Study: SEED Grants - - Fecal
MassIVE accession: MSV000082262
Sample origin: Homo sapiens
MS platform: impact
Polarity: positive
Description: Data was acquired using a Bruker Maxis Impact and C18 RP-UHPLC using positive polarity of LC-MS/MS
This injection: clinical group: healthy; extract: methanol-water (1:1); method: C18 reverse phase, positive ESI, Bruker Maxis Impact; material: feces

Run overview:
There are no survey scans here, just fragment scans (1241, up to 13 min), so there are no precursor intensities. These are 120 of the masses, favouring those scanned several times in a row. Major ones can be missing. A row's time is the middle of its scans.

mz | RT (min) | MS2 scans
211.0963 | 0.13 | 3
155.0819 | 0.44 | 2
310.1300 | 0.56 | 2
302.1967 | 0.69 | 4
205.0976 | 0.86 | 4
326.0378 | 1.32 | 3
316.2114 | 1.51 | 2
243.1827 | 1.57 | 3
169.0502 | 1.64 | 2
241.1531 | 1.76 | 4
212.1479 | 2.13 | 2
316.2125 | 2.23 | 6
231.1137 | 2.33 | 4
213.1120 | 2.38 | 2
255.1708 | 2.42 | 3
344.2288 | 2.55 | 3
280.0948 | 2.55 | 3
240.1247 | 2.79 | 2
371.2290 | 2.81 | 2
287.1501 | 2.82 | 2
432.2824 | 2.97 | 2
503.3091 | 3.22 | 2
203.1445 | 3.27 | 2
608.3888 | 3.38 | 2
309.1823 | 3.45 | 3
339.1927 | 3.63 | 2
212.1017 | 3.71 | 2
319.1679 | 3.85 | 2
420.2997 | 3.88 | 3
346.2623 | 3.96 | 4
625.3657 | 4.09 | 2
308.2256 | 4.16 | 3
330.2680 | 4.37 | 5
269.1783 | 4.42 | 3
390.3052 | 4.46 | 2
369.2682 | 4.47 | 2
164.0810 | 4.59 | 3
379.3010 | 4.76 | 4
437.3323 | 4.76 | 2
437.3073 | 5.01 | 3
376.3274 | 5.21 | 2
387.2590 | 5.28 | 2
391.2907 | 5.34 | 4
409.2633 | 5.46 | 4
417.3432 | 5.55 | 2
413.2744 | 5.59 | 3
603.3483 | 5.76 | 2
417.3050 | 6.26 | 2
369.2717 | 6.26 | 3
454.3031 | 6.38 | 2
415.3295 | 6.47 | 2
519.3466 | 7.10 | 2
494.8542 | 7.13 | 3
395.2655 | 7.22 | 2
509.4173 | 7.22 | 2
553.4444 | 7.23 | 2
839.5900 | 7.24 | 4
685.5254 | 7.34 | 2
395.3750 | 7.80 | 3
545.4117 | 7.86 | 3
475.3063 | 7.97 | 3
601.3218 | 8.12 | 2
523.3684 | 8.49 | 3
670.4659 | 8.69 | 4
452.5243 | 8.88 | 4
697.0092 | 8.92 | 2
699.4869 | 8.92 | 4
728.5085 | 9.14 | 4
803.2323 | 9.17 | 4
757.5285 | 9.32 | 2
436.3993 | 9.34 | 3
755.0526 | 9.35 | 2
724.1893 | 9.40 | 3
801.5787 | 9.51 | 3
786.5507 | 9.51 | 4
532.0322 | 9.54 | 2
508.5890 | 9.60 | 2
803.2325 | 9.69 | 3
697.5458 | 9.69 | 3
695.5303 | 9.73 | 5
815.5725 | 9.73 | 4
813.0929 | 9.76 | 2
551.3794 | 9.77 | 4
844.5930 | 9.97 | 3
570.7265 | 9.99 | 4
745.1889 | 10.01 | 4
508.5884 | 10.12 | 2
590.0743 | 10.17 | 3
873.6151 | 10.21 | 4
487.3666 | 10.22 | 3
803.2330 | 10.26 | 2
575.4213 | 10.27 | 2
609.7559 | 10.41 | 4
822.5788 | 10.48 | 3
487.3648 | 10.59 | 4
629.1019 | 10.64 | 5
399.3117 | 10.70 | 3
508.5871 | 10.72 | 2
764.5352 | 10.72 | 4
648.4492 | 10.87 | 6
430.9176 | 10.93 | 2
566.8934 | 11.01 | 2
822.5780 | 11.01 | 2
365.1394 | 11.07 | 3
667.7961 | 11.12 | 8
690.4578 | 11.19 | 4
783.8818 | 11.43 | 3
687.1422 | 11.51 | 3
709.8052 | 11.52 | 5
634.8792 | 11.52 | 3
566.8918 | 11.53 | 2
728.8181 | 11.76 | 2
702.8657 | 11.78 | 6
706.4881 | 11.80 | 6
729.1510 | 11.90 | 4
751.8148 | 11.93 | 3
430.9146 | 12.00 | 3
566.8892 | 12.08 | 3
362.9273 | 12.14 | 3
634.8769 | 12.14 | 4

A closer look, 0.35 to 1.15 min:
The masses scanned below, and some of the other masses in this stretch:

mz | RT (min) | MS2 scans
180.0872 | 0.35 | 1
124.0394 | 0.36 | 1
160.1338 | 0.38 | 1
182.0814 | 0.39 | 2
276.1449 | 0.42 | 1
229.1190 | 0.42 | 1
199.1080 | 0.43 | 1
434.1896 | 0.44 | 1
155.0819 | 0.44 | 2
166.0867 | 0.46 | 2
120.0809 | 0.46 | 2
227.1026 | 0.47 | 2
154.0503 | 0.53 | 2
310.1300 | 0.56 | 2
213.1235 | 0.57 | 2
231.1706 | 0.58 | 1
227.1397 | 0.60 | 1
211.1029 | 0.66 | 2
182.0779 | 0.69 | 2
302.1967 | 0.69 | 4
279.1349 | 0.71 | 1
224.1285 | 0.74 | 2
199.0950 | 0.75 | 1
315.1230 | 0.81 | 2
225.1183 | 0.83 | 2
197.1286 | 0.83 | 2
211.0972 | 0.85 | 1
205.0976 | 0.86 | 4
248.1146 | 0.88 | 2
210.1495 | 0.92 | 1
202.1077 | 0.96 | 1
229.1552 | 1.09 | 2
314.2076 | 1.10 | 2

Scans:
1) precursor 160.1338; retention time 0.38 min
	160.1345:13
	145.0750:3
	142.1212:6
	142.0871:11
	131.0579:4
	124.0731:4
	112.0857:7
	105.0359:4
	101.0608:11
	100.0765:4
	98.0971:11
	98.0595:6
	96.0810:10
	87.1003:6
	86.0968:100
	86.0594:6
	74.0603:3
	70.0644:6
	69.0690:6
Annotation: Composition C8H18NO2+; not identified further. Confidence 1.00.
Peak assignments:
70.0644 = C4H8N+ loss of C4H10O2
86.0594 = C4H8NO+ loss of C4H10O
86.0968 = C5H12N+ loss of C3H6O2
96.0810 = C6H10N+
98.0595 = C5H8NO+
98.0971 = C6H12N+ loss of C2H6O2
101.0608 = C5H9O2+ loss of C3H9N
160.1345 = C8H18NO2+ (precursor)

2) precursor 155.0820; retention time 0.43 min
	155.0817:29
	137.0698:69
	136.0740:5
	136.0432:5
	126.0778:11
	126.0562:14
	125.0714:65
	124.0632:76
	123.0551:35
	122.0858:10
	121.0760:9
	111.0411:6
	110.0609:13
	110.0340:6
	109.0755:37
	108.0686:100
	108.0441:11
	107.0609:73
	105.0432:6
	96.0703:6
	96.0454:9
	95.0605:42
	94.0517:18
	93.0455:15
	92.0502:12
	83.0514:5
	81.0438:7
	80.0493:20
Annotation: Composition C7H11N2O2+; not identified further. Confidence 1.00.
Peak assignments:
80.0493 = C5H6N+ loss of C2H5NO2
92.0502 = C6H6N+ loss of CH5NO2
93.0455 = C5H5N2+ loss of C2H6O2
95.0605 = C5H7N2+ loss of C2H4O2
96.0454 = C5H6NO+ loss of C2H5NO
107.0609 = C6H7N2+ loss of CH4O2
108.0441 = C6H6NO+ loss of CH5NO
108.0686 = C6H8N2+•
109.0755 = C6H9N2+ loss of CH2O2
110.0609 = C6H8NO+ loss of CH3NO
123.0551 = C6H7N2O+ loss of CH4O
124.0632 = C6H8N2O+•
125.0714 = C6H9N2O+ loss of CH2O
126.0562 = C6H8NO2+ loss of CH3N
155.0817 = C7H11N2O2+ (precursor)

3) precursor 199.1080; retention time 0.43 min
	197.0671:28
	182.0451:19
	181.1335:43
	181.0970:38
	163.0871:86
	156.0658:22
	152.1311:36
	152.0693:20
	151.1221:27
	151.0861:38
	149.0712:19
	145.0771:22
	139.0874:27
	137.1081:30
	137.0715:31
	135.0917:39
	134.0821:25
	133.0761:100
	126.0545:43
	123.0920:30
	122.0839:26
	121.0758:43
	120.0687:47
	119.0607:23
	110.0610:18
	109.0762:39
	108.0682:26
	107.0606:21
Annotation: Ion C9H15N2O3+, likely [M+H]+ of C9H14N2O3; structure open. Confidence 0.92.
Peak assignments:
107.0606 = C6H7N2+ loss of C3H8O3
108.0682 = C6H8N2+•
109.0762 = C6H9N2+ loss of C3H6O3
110.0610 = C6H8NO+ loss of C3H7NO2
119.0607 = C7H7N2+
120.0687 = C7H8N2+•
121.0758 = C7H9N2+ loss of C2H6O3
122.0839 = C7H10N2+•
123.0920 = C7H11N2+ loss of C2H4O3
126.0545 = C6H8NO2+ loss of C3H7NO
133.0761 = C8H9N2+
135.0917 = C8H11N2+ loss of CH2O2 + H2O
137.0715 = C7H9N2O+ loss of C2H6O2
137.1081 = C8H13N2+ loss of CH2O3
139.0874 = C7H11N2O+ loss of C2H4O2
145.0771 = C9H9N2+ loss of 3 H2O
149.0712 = C8H9N2O+
151.0861 = C8H11N2O+ loss of CH4O2
156.0658 = C7H10NO3+ loss of C2H5N
163.0871 = C9H11N2O+ loss of 2 H2O
181.0970 = C9H13N2O2+ loss of H2O
Possible structures for C9H14N2O3 [M+H]+ (probability):
2-Methyl-3-(2',3',4'-trihydroxybutyl)pyrazine, Cc1nccnc1CC(O)C(O)CO (45%)
not listed (55%)

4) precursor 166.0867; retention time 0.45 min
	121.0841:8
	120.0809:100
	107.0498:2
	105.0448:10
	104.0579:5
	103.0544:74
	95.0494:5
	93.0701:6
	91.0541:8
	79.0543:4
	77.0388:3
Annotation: Putatively Phenylalanine (C9H11NO2, [M+H]+): NC(Cc1ccccc1)C(=O)O No standard was run, so an isomer is possible.
Peak assignments:
79.0543 = C6H7+ (*c1ccccc1)
91.0541 = C7H7+ benzyl/tropylium
93.0701 = C7H9+ (*Cc1ccccc1)
95.0494 = C6H7O+ loss of C3H5NO
103.0544 = C8H7+ loss of CH5NO2
120.0809 = C8H10N+ phenylalanine immonium

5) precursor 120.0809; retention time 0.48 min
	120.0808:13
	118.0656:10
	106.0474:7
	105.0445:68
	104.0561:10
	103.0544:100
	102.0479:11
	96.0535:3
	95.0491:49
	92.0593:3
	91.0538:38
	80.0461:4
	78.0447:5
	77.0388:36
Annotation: Composition C8H10N+; not identified further. Possibly formed in the source. Confidence 1.00.
Peak assignments:
77.0388 = C6H5+ loss of C2H5N
91.0538 = C7H7+ loss of CH3N
103.0544 = C8H7+ loss of NH3
120.0808 = C8H10N+ (precursor)

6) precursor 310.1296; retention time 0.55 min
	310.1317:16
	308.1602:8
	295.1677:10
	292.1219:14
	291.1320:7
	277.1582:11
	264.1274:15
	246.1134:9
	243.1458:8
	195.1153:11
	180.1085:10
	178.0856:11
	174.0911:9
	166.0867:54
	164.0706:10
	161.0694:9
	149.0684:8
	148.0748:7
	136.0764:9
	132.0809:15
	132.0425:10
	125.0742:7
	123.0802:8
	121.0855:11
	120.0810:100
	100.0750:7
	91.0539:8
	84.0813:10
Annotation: Tentative composition C15H20NO6+. Confidence 0.85.
Peak assignments:
84.0813 = C5H10N+
91.0539 = C7H7+
100.0750 = C5H10NO+
120.0810 = C8H10N+
123.0802 = C8H11O+
132.0809 = C9H10N+
136.0764 = C8H10NO+
164.0706 = C9H10NO2+
166.0867 = C9H12NO2+
174.0911 = C11H12NO+
178.0856 = C10H12NO2+
246.1134 = C14H16NO3+ loss of CH2O2 + H2O
310.1317 = C15H20NO6+ (precursor)

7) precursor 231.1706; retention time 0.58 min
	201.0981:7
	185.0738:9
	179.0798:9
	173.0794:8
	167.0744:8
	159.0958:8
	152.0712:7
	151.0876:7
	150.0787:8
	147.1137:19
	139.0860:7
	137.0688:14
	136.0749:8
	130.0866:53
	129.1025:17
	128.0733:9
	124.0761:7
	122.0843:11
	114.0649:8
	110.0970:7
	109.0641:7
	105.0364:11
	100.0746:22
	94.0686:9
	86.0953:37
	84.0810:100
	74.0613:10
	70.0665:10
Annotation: Ion C11H23N2O3+, likely [M+H]+ of C11H22N2O3; structure open. Confidence 0.81. Class: Carboxylic acids and derivatives.
Peak assignments:
84.0810 = C5H10N+
109.0641 = C7H9O+
110.0970 = C7H12N+
122.0843 = C7H10N2+•
124.0761 = C7H10NO+
129.1025 = C6H13N2O+
130.0866 = C6H12NO2+
147.1137 = C6H15N2O2+ loss of C5H8O
151.0876 = C8H11N2O+

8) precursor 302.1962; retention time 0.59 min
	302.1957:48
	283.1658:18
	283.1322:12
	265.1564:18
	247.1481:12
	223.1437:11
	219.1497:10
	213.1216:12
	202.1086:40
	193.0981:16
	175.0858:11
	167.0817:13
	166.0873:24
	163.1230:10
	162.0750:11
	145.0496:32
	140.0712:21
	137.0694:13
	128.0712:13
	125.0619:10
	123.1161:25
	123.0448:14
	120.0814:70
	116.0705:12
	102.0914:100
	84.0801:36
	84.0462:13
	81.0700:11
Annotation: Tentative composition C15H28NO5+. Confidence 0.55.
Peak assignments:
81.0700 = C6H9+
84.0801 = C5H10N+
102.0914 = C5H12NO+
116.0705 = C5H10NO2+
120.0814 = C8H10N+
123.0448 = C7H7O2+
128.0712 = C6H10NO2+
140.0712 = C7H10NO2+
145.0496 = C6H9O4+
166.0873 = C9H12NO2+
202.1086 = C9H16NO4+
302.1957 = C15H28NO5+ (precursor)

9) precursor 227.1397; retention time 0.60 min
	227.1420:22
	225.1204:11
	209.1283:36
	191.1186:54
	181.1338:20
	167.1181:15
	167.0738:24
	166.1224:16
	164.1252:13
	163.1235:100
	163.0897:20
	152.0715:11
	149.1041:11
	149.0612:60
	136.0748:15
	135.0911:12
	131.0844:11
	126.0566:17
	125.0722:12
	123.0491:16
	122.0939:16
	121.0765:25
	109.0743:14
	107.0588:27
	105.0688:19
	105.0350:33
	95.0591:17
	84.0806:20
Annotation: Tentative composition C11H19N2O3+. Another ion of the same compound would help confirm this. Confidence 0.64.
Peak assignments:
84.0806 = C5H10N+
121.0765 = C7H9N2+
125.0722 = C6H9N2O+
135.0911 = C8H11N2+ loss of C3H8O3
152.0715 = C8H10NO2+ loss of C3H9NO
163.1235 = C10H15N2+ loss of CH2O2 + H2O
166.1224 = C10H16NO+ loss of CH3NO2
167.1181 = C9H15N2O+ loss of C2H4O2
181.1338 = C10H17N2O+ loss of CH2O2
191.1186 = C11H15N2O+ loss of 2 H2O
209.1283 = C11H17N2O2+ loss of H2O
227.1420 = C11H19N2O3+ (precursor)

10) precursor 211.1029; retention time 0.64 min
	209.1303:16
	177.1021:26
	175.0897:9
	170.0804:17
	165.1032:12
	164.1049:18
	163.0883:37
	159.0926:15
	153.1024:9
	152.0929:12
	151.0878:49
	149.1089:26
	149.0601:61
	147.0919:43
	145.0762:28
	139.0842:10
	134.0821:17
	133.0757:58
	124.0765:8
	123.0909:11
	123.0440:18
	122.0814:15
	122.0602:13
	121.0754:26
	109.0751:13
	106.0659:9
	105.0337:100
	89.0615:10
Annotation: Low-mass fragments fit 147.0919 C9H11N2+, 106.0659 C7H8N+.

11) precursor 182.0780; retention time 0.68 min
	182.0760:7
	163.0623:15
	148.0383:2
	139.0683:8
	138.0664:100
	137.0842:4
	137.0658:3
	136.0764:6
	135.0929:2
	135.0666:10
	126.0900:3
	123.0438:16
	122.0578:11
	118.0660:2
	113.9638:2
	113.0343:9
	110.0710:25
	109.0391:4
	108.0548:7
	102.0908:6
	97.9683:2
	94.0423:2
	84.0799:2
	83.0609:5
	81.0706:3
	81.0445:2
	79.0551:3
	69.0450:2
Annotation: Precursor loses C2H4O2 to 122.0578. Low-mass fragments fit 113.0343 C4H5N2O2+, 110.0710 C5H8N3+. Often a marker: 110.0710 (histidine immonium); isomers are possible.

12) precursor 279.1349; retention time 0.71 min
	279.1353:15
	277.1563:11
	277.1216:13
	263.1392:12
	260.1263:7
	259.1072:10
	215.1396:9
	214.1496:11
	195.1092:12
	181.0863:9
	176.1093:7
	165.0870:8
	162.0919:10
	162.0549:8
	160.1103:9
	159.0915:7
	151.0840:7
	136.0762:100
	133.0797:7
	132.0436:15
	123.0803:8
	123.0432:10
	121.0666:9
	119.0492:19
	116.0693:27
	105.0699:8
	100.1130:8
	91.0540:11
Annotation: Ion C14H19N2O4+, likely [M+H]+ of C14H18N2O4; structure open. Confidence 0.78.
Peak assignments:
91.0540 = C7H7+
100.1130 = C6H14N+
105.0699 = C8H9+
119.0492 = C8H7O+
123.0803 = C8H11O+
136.0762 = C8H10NO+
159.0915 = C10H11N2+
162.0549 = C9H8NO2+
162.0919 = C10H12NO+
165.0870 = C5H13N2O4+
181.0863 = C10H13O3+ loss of C4H6N2O
279.1353 = C14H19N2O4+ (precursor)

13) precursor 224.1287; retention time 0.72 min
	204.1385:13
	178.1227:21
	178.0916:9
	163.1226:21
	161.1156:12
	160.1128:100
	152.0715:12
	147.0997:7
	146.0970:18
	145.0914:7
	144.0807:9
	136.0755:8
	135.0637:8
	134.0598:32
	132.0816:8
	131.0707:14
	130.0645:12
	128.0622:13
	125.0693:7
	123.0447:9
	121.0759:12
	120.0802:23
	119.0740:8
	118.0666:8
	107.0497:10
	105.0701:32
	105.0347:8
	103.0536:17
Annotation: Composition C12H18NO3+; not identified further. Confidence 1.00. Class: Carboxylic acids and derivatives.
Peak assignments:
103.0536 = C8H7+
105.0347 = C7H5O+
105.0701 = C8H9+
107.0497 = C7H7O+
120.0802 = C8H10N+
123.0447 = C7H7O2+
128.0622 = C10H8+•
130.0645 = C9H8N+
131.0707 = C6H11O3+ loss of C6H7N
132.0816 = C9H10N+ loss of C3H8O3
134.0598 = C8H8NO+ loss of C4H10O2
136.0755 = C8H10NO+ loss of C4H8O2
144.0807 = C10H10N+
146.0970 = C10H12N+ loss of C2H6O3
152.0715 = C8H10NO2+ loss of C4H8O
160.1128 = C11H14N+ loss of CH2O2 + H2O
178.1227 = C11H16NO+ loss of CH2O2

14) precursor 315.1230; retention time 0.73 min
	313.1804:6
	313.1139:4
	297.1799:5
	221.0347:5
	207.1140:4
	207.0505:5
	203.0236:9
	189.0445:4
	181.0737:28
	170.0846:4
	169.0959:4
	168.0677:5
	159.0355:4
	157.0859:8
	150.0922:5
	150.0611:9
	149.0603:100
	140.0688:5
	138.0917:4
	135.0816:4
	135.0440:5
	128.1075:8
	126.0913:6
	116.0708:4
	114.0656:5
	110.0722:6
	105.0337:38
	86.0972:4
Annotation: [M+H]+ of C18H18O5, probably Diethylene glycol dibenzoate, O=C(OCCOCCOC(=O)c1ccccc1)c1ccccc1. Confidence 0.79.
Peak assignments:
105.0337 = C7H5O+ benzoyl
135.0440 = C8H7O2+ (*COC(=O)c1ccccc1)
149.0603 = C9H9O2+ (*CCOC(=O)c1ccccc1)
157.0859 = C8H13O3+
Possible structures for C18H18O5 [M+H]+ (probability):
Diethylene glycol dibenzoate, O=C(OCCOCCOC(=O)c1ccccc1)c1ccccc1 (79%)
not listed (21%)

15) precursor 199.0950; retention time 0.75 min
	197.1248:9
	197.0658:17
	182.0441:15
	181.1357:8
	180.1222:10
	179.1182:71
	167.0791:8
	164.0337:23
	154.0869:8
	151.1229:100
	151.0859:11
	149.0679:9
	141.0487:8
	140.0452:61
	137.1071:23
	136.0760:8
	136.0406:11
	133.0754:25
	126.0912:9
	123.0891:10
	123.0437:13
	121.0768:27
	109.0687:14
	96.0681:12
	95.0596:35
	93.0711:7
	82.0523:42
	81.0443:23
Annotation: Tentative composition C8H16NaO4+. Another ion of the same compound would help confirm this. Much of the strong signal is not assigned to this ion.

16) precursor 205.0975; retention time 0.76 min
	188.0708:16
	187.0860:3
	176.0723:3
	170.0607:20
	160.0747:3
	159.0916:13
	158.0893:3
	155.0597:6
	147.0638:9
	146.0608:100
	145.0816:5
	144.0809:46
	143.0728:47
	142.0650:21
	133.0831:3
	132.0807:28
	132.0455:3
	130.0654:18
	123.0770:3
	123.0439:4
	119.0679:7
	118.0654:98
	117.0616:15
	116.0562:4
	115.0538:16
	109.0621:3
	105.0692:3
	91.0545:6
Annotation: Tryptophan, C11H12N2O2, [M+H]+, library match (level 2). SMILES NC(Cc1c[nH]c2ccccc12)C(=O)O.
Peak assignments:
91.0545 = C7H7+
115.0538 = C9H7+ loss of C2H6N2O2
118.0654 = C8H8N+ (*c1c[nH]c2ccccc12)
130.0654 = C9H8N+ indolylmethyl (quinolinium)
132.0807 = C9H10N+ (*Cc1c[nH]c2ccccc12)
142.0650 = C10H8N+ loss of CH5NO2
143.0728 = C10H9N+•
144.0809 = C10H10N+ loss of CH3NO2
146.0608 = C9H8NO+ loss of C2H5NO
159.0916 = C10H11N2+ tryptophan immonium
170.0607 = C11H8NO+ loss of H2O + NH3
188.0708 = C11H10NO2+ loss of NH3

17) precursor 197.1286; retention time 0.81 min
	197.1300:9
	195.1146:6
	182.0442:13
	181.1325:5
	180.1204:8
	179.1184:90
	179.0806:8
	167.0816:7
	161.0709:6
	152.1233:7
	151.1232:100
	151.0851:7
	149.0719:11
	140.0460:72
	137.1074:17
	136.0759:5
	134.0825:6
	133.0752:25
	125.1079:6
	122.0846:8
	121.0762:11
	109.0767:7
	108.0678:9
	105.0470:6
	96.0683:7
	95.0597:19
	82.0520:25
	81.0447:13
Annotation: Ion C10H17N2O2+, likely [M+H]+ of C10H16N2O2; structure open. Confidence 0.91.
Peak assignments:
81.0447 = C4H5N2+
95.0597 = C5H7N2+
109.0767 = C6H9N2+ loss of C4H8O2
121.0762 = C7H9N2+ loss of C3H8O2
125.1079 = C7H13N2+ loss of C3H4O2
136.0759 = C8H10NO+ loss of C2H7NO
137.1074 = C8H13N2+ loss of C2H4O2
149.0719 = C8H9N2O+
151.1232 = C9H15N2+ loss of CH2O2
167.0816 = C8H11N2O2+ loss of C2H6
179.1184 = C10H15N2O+ loss of H2O
197.1300 = C10H17N2O2+ (precursor)

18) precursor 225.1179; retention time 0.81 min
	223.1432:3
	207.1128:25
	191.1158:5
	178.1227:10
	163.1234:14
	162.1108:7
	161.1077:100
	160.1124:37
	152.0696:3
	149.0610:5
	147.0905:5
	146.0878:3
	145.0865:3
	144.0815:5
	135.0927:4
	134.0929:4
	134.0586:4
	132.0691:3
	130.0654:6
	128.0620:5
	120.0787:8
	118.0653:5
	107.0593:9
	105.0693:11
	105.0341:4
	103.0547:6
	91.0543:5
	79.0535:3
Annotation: Low-mass fragments fit 163.1234 C10H15N2+, 161.1077 C10H13N2+, 118.0653 C8H8N+.

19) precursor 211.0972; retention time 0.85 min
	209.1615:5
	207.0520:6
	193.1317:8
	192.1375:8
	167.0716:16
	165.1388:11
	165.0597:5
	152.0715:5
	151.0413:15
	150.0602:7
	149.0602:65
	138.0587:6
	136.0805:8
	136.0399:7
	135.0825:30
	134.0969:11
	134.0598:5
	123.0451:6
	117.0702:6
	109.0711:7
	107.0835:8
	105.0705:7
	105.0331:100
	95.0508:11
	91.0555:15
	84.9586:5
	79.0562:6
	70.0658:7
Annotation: Ion C11H15O4+, likely [M+H]+ of C11H14O4; structure open. Confidence 0.85.
Peak assignments:
91.0555 = C7H7+
105.0331 = C7H5O+
105.0705 = C8H9+
117.0702 = C9H9+ loss of C2H6O4
123.0451 = C7H7O2+ loss of C4H8O2
149.0602 = C9H9O2+ loss of C2H6O2
167.0716 = C9H11O3+ loss of C2H4O
Possible structures for C11H14O4 [M+H]+ (probability):
2-(2-Hydroxyethoxy)ethyl benzoate, O=C(OCCOCCO)c1ccccc1 (22%)
2-(methoxymethoxy)ethyl benzoate, COCOCCOC(=O)c1ccccc1 (4%)
not listed (74%)

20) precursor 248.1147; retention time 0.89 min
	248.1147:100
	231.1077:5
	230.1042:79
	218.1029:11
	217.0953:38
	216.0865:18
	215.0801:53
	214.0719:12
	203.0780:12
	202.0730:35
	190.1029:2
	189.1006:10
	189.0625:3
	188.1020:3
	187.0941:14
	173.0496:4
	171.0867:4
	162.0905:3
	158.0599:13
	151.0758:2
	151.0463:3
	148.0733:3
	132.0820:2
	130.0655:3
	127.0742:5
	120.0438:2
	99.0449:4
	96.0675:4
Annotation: Ion C11H14N5O2+, likely [M+H]+ of C11H13N5O2; structure open. Confidence 0.74.
Peak assignments:
99.0449 = C5H7O2+
189.1006 = C9H11N5+•
202.0730 = C9H8N5O+ loss of C2H6O
214.0719 = C10H8N5O+
215.0801 = C10H9N5O+•
217.0953 = C10H11N5O+•
218.1029 = C10H12N5O+ loss of CH2O
230.1042 = C11H12N5O+ loss of H2O
248.1147 = C11H14N5O2+ (precursor)
Possible structures for C11H13N5O2 [M+H]+ (probability):
CC(CO)c1cn2c3nc[nH]c3c(=O)n(C)c2n1 (in silico) (17%)
not listed (83%)

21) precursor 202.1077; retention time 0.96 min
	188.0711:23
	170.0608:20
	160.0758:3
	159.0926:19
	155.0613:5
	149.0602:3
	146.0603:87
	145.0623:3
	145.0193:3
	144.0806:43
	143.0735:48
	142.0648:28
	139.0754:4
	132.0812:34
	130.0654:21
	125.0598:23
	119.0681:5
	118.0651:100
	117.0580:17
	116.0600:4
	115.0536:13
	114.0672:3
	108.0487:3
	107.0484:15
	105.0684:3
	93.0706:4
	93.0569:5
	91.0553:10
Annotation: No annotation.

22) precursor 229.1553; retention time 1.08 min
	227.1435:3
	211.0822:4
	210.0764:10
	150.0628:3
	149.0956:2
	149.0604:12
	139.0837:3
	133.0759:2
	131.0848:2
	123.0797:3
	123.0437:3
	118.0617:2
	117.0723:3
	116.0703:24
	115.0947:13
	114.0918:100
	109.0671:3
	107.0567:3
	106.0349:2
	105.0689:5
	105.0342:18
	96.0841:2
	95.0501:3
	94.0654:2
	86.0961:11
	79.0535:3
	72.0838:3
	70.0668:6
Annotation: Ion C11H21N2O3+, likely [M+H]+ of C11H20N2O3; structure open. Confidence 0.89. Class: Carboxylic acids and derivatives. A better scan would help confirm this.
Peak assignments:
86.0961 = C5H12N+
105.0342 = C7H5O+
114.0918 = C6H12NO+
116.0703 = C5H10NO2+
Possible structures for C11H20N2O3 [M+H]+ (probability):
Leucylproline, CC(C)CC(N)C(=O)N1CCCC1C(=O)O (20%)
CC=C(NC(=O)C(N)CC(C)C)C(=O)OC (in silico) (5%)
H-Ile-Pro-OH, CCC(C)C(N)C(=O)N1CCCC1C(=O)O (4%)
not listed (71%)

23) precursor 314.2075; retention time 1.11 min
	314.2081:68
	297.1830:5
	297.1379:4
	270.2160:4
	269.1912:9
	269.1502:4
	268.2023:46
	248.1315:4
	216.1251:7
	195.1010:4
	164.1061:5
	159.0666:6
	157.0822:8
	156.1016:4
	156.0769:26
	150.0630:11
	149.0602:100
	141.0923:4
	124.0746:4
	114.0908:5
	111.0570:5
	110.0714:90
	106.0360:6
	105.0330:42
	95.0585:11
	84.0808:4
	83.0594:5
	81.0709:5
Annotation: Tentative composition C15H28N3O4+. Confidence 0.50.
Peak assignments:
81.0709 = C6H9+
105.0330 = C7H5O+
110.0714 = C5H8N3+
114.0908 = C6H12NO+
141.0923 = C8H13O2+
149.0602 = C9H9O2+
156.0769 = C6H10N3O2+
159.0666 = C7H11O4+
216.1251 = C10H18NO4+ loss of C5H10N2
268.2023 = C14H26N3O2+ loss of CH2O2
269.1502 = C13H21N2O4+ loss of C2H7N
297.1830 = C15H25N2O4+ loss of NH3
314.2081 = C15H28N3O4+ (precursor)

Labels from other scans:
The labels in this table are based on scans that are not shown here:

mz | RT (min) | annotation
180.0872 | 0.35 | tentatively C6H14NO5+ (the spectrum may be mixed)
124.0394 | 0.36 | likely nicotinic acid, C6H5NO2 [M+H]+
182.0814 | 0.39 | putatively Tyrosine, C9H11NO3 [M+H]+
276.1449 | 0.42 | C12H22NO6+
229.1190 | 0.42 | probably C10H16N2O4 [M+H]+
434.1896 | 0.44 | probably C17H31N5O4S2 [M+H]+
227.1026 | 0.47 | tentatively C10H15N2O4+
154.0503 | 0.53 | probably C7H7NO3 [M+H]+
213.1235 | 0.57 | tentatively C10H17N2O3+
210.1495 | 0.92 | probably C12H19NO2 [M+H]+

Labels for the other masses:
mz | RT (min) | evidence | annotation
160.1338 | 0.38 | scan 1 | C8H18NO2+
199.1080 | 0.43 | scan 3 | probably C9H14N2O3 [M+H]+
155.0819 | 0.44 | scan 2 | C7H11N2O2+
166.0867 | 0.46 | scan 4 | putatively Phenylalanine, C9H11NO2 [M+H]+
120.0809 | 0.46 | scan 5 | C8H10N+
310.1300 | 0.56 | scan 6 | tentatively C15H20NO6+
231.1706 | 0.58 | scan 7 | probably C11H22N2O3 [M+H]+
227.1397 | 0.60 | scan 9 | tentatively C11H19N2O3+
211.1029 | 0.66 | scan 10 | unlabelled
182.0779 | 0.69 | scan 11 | unlabelled
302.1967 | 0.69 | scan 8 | tentatively C15H28NO5+
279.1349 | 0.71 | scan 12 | probably C14H18N2O4 [M+H]+
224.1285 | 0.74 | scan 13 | C12H18NO3+
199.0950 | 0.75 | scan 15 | tentatively C8H16NaO4+ (the spectrum may be mixed)
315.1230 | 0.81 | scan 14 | likely Diethylene glycol dibenzoate, C18H18O5 [M+H]+, usually a lab contaminant
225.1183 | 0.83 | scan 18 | unlabelled
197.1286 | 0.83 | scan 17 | probably C10H16N2O2 [M+H]+
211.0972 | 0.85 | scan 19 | probably C11H14O4 [M+H]+
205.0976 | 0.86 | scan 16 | putatively Tryptophan, C11H12N2O2 [M+H]+
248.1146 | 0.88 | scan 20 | probably C11H13N5O2 [M+H]+
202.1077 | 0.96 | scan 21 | unlabelled
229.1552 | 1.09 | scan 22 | probably C11H20N2O3 [M+H]+
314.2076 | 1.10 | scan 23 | tentatively C15H28N3O4+